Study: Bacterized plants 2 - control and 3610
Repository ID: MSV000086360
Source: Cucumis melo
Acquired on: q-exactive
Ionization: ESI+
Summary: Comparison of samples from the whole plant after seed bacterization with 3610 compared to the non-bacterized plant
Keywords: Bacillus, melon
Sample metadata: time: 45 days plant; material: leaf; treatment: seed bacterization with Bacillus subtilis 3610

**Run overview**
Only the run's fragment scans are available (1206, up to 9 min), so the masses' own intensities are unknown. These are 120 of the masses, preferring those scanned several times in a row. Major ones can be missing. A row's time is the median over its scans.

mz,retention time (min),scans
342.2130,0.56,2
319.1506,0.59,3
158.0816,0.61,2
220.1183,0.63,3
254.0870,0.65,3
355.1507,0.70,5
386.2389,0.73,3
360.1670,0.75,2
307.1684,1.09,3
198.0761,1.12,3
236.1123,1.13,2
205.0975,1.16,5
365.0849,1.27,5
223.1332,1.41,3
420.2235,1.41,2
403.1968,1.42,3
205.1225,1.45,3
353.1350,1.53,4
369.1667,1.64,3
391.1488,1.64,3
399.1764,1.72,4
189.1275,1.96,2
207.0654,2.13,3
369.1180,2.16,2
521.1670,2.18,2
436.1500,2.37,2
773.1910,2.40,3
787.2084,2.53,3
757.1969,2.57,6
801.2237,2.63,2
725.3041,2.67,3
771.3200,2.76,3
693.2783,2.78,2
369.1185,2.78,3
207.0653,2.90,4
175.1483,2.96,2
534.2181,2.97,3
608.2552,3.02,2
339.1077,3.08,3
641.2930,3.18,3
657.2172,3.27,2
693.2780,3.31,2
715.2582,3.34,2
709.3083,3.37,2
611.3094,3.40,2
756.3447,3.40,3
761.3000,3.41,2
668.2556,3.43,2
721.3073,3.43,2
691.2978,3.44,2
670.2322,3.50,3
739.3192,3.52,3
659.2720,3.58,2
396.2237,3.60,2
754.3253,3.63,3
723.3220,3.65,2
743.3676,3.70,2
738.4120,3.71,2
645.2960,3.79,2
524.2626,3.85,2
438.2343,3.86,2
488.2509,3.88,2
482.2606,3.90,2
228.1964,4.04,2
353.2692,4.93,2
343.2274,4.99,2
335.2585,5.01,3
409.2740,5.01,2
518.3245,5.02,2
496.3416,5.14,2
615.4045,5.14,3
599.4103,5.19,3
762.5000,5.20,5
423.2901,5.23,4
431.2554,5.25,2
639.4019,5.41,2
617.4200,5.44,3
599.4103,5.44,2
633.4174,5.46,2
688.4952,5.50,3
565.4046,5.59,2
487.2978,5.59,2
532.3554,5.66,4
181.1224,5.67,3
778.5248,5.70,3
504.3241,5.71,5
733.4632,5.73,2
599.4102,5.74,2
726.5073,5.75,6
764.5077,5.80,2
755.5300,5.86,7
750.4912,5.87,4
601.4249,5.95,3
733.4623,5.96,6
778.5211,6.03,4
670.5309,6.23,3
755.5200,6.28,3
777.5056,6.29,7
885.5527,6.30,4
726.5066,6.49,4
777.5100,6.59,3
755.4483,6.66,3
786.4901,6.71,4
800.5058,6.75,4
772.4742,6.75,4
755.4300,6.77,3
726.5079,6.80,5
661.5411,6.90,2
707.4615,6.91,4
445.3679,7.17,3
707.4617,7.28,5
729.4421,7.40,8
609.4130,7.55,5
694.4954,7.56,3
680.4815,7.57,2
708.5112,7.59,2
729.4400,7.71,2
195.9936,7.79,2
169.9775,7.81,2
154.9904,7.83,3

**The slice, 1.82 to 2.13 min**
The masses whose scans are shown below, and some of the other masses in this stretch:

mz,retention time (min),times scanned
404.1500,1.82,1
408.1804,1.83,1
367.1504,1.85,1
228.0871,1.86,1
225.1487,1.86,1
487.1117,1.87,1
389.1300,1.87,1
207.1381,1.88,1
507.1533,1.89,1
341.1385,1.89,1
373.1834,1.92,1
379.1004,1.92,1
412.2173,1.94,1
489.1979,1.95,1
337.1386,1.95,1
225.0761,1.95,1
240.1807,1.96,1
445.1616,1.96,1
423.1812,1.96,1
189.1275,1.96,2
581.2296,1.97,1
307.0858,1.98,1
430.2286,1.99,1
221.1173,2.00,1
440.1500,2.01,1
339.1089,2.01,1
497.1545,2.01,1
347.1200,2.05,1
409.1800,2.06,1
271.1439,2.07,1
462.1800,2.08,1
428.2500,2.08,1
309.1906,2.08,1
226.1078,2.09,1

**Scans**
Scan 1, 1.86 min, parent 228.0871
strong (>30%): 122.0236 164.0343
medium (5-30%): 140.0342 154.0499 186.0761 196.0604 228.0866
Ion C10H14NO5+, likely [M+H]+ of C10H13NO5; structure open.
Annotated peaks: 122.0236 C6H4NO2+ (loss of C4H10O3); 140.0342 C6H6NO3+ (loss of C4H8O2); 154.0499 C7H8NO3+ (loss of C3H6O2); 164.0343 C8H6NO3+; 186.0761 C8H12NO4+ (loss of C2H2O); 196.0604 C9H10NO4+ (loss of CH4O); 228.0866 C10H14NO5+ (precursor)

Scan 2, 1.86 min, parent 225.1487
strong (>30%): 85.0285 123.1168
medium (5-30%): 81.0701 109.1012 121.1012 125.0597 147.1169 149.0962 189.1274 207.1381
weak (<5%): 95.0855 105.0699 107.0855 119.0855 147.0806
Ion formula C13H21O3+; adduct and structure open.
Annotated peaks: 81.0701 C6H9+ (loss of C7H12O3); 85.0285 C4H5O2+ (loss of C9H16O); 95.0855 C7H11+ (loss of C6H10O3); 109.1012 C8H13+ (loss of C5H8O3); 119.0855 C9H11+ (loss of C4H10O3); 121.1012 C9H13+ (loss of C4H8O3); 123.1168 C9H15+ (loss of C4H6O3); 125.0597 C7H9O2+ (loss of C6H12O); 147.1169 C11H15+ (loss of C2H6O3); 149.0962 C10H13O+ (loss of C3H8O2); 189.1274 C13H17O+ (loss of 2 H2O); 207.1381 C13H19O2+ (loss of H2O)

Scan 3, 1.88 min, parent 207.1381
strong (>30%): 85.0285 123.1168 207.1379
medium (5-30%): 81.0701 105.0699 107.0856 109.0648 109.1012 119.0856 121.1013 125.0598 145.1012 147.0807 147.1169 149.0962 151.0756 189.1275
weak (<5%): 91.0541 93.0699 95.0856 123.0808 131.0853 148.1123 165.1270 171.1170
Ion formula C13H19O2+; adduct and structure open.
Annotated peaks: 81.0701 C6H9+ (loss of C7H10O2); 85.0285 C4H5O2+ (loss of C9H14); 95.0856 C7H11+ (loss of C6H8O2); 105.0699 C8H9+ (loss of C5H10O2); 107.0856 C8H11+ (loss of C5H8O2); 109.0648 C7H9O+ (loss of C6H10O); 109.1012 C8H13+ (loss of C5H6O2); 119.0856 C9H11+ (loss of C4H8O2); 121.1013 C9H13+ (loss of C4H6O2); 123.0808 C8H11O+ (loss of C5H8O); 123.1168 C9H15+ (loss of C4H4O2); 125.0598 C7H9O2+ (loss of C6H10); 145.1012 C11H13+ (loss of C2H6O2); 147.0807 C10H11O+ (loss of C3H8O); 147.1169 C11H15+ (loss of C2H4O2); 149.0962 C10H13O+ (loss of C3H6O); 151.0756 C9H11O2+ (loss of C4H8); 171.1170 C13H15+ (loss of 2 H2O); 189.1275 C13H17O+ (loss of H2O); 207.1379 C13H19O2+ (precursor)

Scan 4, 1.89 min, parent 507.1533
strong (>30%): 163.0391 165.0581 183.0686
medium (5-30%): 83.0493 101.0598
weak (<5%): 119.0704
Formula only (level 4): C21H30O12S, [M+H]+.
Annotated peaks: 83.0493 C5H7O+; 101.0598 C5H9O2+; 163.0391 C9H7O3+; 165.0581 C6H13O3S+; 183.0686 C6H15O4S+

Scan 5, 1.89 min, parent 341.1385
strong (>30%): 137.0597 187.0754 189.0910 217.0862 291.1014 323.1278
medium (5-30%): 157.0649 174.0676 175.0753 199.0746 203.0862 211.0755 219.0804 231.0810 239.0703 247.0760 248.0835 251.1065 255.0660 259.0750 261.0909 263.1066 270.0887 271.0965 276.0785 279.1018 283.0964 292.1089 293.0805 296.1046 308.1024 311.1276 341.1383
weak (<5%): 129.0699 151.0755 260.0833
Ion formula C20H21O5+; adduct and structure open.
Annotated peaks: 129.0699 C10H9+; 137.0597 C8H9O2+; 151.0755 C9H11O2+ (loss of C11H10O3); 157.0649 C11H9O+ (loss of C9H12O4); 174.0676 C11H10O2+•; 175.0753 C11H11O2+ (loss of C9H10O3); 187.0754 C12H11O2+ (loss of C8H10O3); 189.0910 C12H13O2+ (loss of C8H8O3); 199.0746 C13H11O2+ (loss of C7H10O3); 203.0862 C16H11+ (loss of C4H10O5); 211.0755 C14H11O2+ (loss of C6H10O3); 217.0862 C13H13O3+ (loss of C7H8O2); 219.0804 C16H11O+ (loss of C4H10O4); 231.0810 C17H11O+; 239.0703 C15H11O3+ (loss of C5H10O2); 247.0760 C17H11O2+; 248.0835 C17H12O2+•; 251.1065 C17H15O2+ (loss of C3H6O3); 255.0660 C15H11O4+ (loss of C5H10O); 259.0750 C18H11O2+; 261.0909 C18H13O2+; 263.1066 C18H15O2+ (loss of C2H6O3); 270.0887 C16H14O4+•; 271.0965 C16H15O4+ (loss of C4H6O); 276.0785 C18H12O3+•; 279.1018 C18H15O3+ (loss of C2H6O2); 283.0964 C17H15O4+ (loss of C3H6O); 291.1014 C19H15O3+; 293.0805 C18H13O4+; 296.1046 C18H16O4+•; 311.1276 C19H19O4+ (loss of CH2O); 323.1278 C20H19O4+ (loss of H2O); 341.1383 C20H21O5+ (precursor)

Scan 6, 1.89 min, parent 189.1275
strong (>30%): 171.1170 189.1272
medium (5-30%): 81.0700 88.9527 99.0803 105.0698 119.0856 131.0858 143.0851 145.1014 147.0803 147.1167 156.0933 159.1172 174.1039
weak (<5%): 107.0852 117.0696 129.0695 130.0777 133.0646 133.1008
Ion formula C13H17O+; adduct and structure open.
Annotated peaks: 81.0700 C6H9+ (loss of C7H8O); 99.0803 C6H11O+ (loss of C7H6); 105.0698 C8H9+ (loss of C5H8O); 119.0856 C9H11+ (loss of C4H6O); 131.0858 C10H11+ (loss of C3H6O); 133.0646 C9H9O+ (loss of C4H8); 133.1008 C10H13+ (loss of C3H4O); 143.0851 C11H11+ (loss of C2H6O); 145.1014 C11H13+ (loss of C2H4O); 147.0803 C10H11O+ (loss of C3H6); 147.1167 C11H15+ (loss of C2H2O); 156.0933 C12H12+•; 159.1172 C12H15+ (loss of CH2O); 171.1170 C13H15+ (loss of H2O); 174.1039 C12H14O+•; 189.1272 C13H17O+ (precursor)

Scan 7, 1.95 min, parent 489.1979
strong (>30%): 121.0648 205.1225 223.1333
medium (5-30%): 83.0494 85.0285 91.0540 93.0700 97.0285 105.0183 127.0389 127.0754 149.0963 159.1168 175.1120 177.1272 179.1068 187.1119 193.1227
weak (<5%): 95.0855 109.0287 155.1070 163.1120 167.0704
Ion formula C22H33O12+; adduct and structure open.
Annotated peaks: 83.0494 C5H7O+; 85.0285 C4H5O2+; 91.0540 C7H7+; 93.0700 C7H9+; 95.0855 C7H11+; 97.0285 C5H5O2+; 105.0183 C3H5O4+; 109.0287 C6H5O2+; 121.0648 C8H9O+; 127.0389 C6H7O3+; 127.0754 C7H11O2+; 149.0963 C10H13O+; 159.1168 C12H15+; 175.1120 C12H15O+; 177.1272 C12H17O+; 179.1068 C11H15O2+; 187.1119 C13H15O+; 193.1227 C12H17O2+; 205.1225 C13H17O2+; 223.1333 C13H19O3+

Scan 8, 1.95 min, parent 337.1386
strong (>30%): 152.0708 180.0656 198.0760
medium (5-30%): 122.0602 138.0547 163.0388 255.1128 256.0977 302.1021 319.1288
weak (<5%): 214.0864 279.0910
Ion formula C16H21N2O6+; adduct and structure open.
Annotated peaks: 122.0602 C7H8NO+; 138.0547 C7H8NO2+ (loss of C9H13NO4); 152.0708 C8H10NO2+ (loss of C8H11NO4); 163.0388 C9H7O3+ (loss of C7H14N2O3); 180.0656 C9H10NO3+ (loss of C7H11NO3); 198.0760 C9H12NO4+ (loss of C7H9NO2); 255.1128 C15H15N2O2+; 256.0977 C15H14NO3+; 302.1021 C16H16NO5+ (loss of H2O + NH3); 319.1288 C16H19N2O5+ (loss of H2O)

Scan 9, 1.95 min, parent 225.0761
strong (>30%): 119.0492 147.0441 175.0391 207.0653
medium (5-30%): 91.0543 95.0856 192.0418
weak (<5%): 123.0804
[M+H]+, C11H12O5, COc1cc(C=CC(=O)O)cc(OC)c1O, Sinapic acid [level 2]. Compound class: Cinnamic acids and derivatives.
Annotated peaks: 91.0543 C7H7+ benzyl/tropylium; 119.0492 C8H7O+ (loss of C3H6O4); 147.0441 C9H7O2+ coumaroyl acylium; 175.0391 C10H7O3+; 192.0418 C10H8O4+•; 207.0653 C11H11O4+ (loss of H2O)

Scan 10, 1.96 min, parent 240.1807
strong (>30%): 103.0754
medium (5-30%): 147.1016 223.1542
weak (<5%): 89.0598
C10H22O5, seen as [M+NH4]+; assigned to Tetraglyme, COCCOCCOCCOCCOC. Likely class: Organooxygen compounds.
Annotated peaks: 103.0754 C5H11O2+ (piece *CCOCCOC); 147.1016 C7H15O3+ (piece *CCOCCOCCOC); 223.1542 C10H23O5+ (loss of NH3)
Chance of each structure for C10H22O5 [M+NH4]+: Tetraglyme, COCCOCCOCCOCCOC 0.97; something else 0.03

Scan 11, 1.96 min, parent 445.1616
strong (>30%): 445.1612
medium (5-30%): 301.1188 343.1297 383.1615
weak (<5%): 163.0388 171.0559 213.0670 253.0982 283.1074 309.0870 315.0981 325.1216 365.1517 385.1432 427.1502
Ion C17H30N2NaO8S+, likely [M+Na]+ of C17H30N2O8S; structure open. Another ion of the same compound would help confirm this.
Annotated peaks: 163.0388 C9H7O3+; 253.0982 C10H18N2NaO2S+ (loss of C7H12O6); 309.0870 C12H18N2NaO4S+ (loss of C5H12O4); 315.0981 C11H20N2NaO5S+ (loss of C6H10O3); 343.1297 C13H24N2NaO5S+ (loss of C4H6O3); 365.1517 C16H26N2NaO4S+ (loss of CH4O4); 383.1615 C16H28N2NaO5S+ (loss of CH2O3); 385.1432 C17H25N2O6S+; 427.1502 C17H28N2NaO7S+ (loss of H2O); 445.1612 C17H30N2NaO8S+ (precursor)

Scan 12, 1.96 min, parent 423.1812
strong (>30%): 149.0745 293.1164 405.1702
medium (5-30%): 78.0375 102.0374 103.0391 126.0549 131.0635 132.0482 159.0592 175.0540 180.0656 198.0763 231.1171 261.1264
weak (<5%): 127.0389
Appears at about the same time as scan 11, and together they fit one molecule, C17H30N2O8S, as [M+Na]+ there and [M+H]+ here. That would make the ion C17H31N2O8S+.
Annotated peaks: 78.0375 C2H8NS+; 102.0374 C4H8NS+; 103.0391 C4H7O3+; 126.0549 C6H8NO2+; 131.0635 C5H11N2S+; 132.0482 C5H10NOS+; 149.0745 C5H13N2OS+; 159.0592 C6H11N2OS+; 180.0656 C9H10NO3+; 198.0763 C9H12NO4+; 231.1171 C10H19N2O2S+ (loss of C7H12O6); 261.1264 C11H21N2O3S+ (loss of C6H10O5); 293.1164 C11H21N2O5S+ (loss of C6H10O3); 405.1702 C17H29N2O7S+ (loss of H2O)
Chance of each structure for C17H30N2O8S [M+H]+: CC(C)(CO)C(O)C(=O)NCCC(=O)NCCSC(=O)CC(O)CCC(=O)O 0.11; CC(O)(CC(=O)O)CC(=O)SCCNC(=O)CCNC(=O)C(O)C(C)(C)CO (in silico) 0.05; something else 0.84

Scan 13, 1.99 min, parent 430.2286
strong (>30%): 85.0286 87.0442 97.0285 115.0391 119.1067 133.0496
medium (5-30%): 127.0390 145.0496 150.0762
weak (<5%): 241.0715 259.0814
Ion C17H36NO11+, likely [M+NH4]+ of C17H32O11; structure open. Likely class: Fatty Acyls.
Annotated peaks: 85.0286 C4H5O2+; 87.0442 C4H7O2+; 97.0285 C5H5O2+; 115.0391 C5H7O3+; 119.1067 C6H15O2+; 127.0390 C6H7O3+; 133.0496 C5H9O4+; 145.0496 C6H9O4+; 150.0762 C5H12NO4+

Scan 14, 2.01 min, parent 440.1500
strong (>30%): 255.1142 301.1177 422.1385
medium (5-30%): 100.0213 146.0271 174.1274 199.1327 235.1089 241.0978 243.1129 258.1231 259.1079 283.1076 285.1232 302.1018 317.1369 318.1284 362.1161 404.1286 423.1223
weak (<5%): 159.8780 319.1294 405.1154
Ion C19H26N3O7S+, likely [M+H]+ of C19H25N3O7S; structure open.
Annotated peaks: 100.0213 C4H6NS+; 146.0271 C5H8NO2S+; 174.1274 C12H16N+; 199.1327 C11H19O3+; 235.1089 C12H15N2O3+; 241.0978 C14H13N2O2+ (loss of C5H13NO5S); 243.1129 C14H15N2O2+ (loss of C5H11NO5S); 258.1231 C14H16N3O2+ (loss of C5H10O5S); 259.1079 C14H15N2O3+ (loss of C5H11NO4S); 283.1076 C16H15N2O3+; 285.1232 C16H17N2O3+ (loss of C3H9NO4S); 301.1177 C16H17N2O4+ (loss of C3H9NO3S); 317.1369 C16H19N3O4+•; 319.1294 C16H19N2O5+ (loss of C3H7NO2S); 362.1161 C17H20N3O4S+ (loss of C2H6O3); 404.1286 C19H22N3O5S+ (loss of 2 H2O); 422.1385 C19H24N3O6S+ (loss of H2O); 423.1223 C19H23N2O7S+ (loss of NH3)

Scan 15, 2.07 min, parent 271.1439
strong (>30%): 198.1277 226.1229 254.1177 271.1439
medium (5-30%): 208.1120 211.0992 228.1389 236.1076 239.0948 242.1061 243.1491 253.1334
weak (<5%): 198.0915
Ion C16H19N2O2+, likely [M+H]+ of C16H18N2O2; structure open.
Annotated peaks: 198.0915 C13H12NO+ (loss of C3H7NO); 198.1277 C14H16N+ (loss of C2H3NO2); 208.1120 C15H14N+ (loss of CH5NO2); 226.1229 C15H16NO+ (loss of CH3NO); 228.1389 C15H18NO+ (loss of HNCO); 236.1076 C16H14NO+ (loss of H2O + NH3); 242.1061 C14H14N2O2+•; 243.1491 C15H19N2O+ (loss of CO); 253.1334 C16H17N2O+ (loss of H2O); 254.1177 C16H16NO2+ (loss of NH3); 271.1439 C16H19N2O2+ (precursor)

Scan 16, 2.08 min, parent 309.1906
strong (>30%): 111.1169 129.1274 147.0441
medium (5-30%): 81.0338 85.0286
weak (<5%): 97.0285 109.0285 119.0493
Ion C14H29O7+, likely [M+H]+ of C14H28O7; structure open. Likely class: Fatty Acyls.
Annotated peaks: 81.0338 C5H5O+; 85.0286 C4H5O2+; 97.0285 C5H5O2+; 111.1169 C8H15+ (loss of C6H14O7); 129.1274 C8H17O+ (loss of C6H12O6); 147.0441 C9H7O2+

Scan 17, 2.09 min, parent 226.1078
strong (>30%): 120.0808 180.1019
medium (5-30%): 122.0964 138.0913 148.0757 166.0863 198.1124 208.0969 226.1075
Ion C11H16NO4+, likely [M+H]+ of C11H15NO4; structure open.
Annotated peaks: 120.0808 C8H10N+ (loss of C3H6O4); 122.0964 C8H12N+ (loss of C3H4O4); 138.0913 C8H12NO+ (loss of C3H4O3); 148.0757 C9H10NO+ (loss of C2H6O3); 166.0863 C9H12NO2+ (loss of C2H4O2); 180.1019 C10H14NO2+ (loss of CH2O2); 198.1124 C10H16NO3+ (loss of CO); 208.0969 C11H14NO3+ (loss of H2O); 226.1075 C11H16NO4+ (precursor)

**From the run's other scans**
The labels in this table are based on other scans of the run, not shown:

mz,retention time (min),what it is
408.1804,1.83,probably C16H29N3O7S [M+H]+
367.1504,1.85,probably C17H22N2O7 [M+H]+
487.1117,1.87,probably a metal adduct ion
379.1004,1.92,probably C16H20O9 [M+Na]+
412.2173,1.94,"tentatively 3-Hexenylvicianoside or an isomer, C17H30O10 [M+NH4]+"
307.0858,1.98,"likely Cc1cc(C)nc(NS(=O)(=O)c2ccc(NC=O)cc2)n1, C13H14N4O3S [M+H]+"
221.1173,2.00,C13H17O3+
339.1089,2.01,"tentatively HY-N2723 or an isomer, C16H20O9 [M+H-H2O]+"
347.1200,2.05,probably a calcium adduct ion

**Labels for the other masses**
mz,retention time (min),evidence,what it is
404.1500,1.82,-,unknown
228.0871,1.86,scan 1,probably C10H13NO5 [M+H]+
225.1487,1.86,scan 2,C13H21O3+
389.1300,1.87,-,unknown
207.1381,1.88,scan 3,C13H19O2+
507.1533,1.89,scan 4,probably C21H30O12S [M+H]+
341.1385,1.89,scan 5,C20H21O5+
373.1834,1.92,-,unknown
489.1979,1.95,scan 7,C22H33O12+
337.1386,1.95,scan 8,C16H21N2O6+
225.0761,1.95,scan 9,"putatively Sinapic acid, C11H12O5 [M+H]+"
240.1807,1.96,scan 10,"Tetraglyme, C10H22O5 [M+NH4]+, usually a lab contaminant"
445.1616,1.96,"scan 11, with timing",probably [M+Na]+ of the molecule that gives 423.1812 (C17H30N2O8S)
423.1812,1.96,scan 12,probably C17H30N2O8S [M+H]+
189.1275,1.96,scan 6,C13H17O+
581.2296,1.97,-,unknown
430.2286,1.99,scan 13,probably C17H32O11 [M+NH4]+
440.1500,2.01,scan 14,probably C19H25N3O7S [M+H]+
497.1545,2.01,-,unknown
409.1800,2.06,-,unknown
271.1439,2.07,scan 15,probably C16H18N2O2 [M+H]+
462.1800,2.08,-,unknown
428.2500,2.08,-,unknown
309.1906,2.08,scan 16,probably C14H28O7 [M+H]+
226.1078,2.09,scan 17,probably C11H15NO4 [M+H]+

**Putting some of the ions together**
- At 1.96 min, 2 masses probably come from one molecule, C17H30N2O8S: 423.1812 [M+H]+ and 445.1616 [M+Na]+.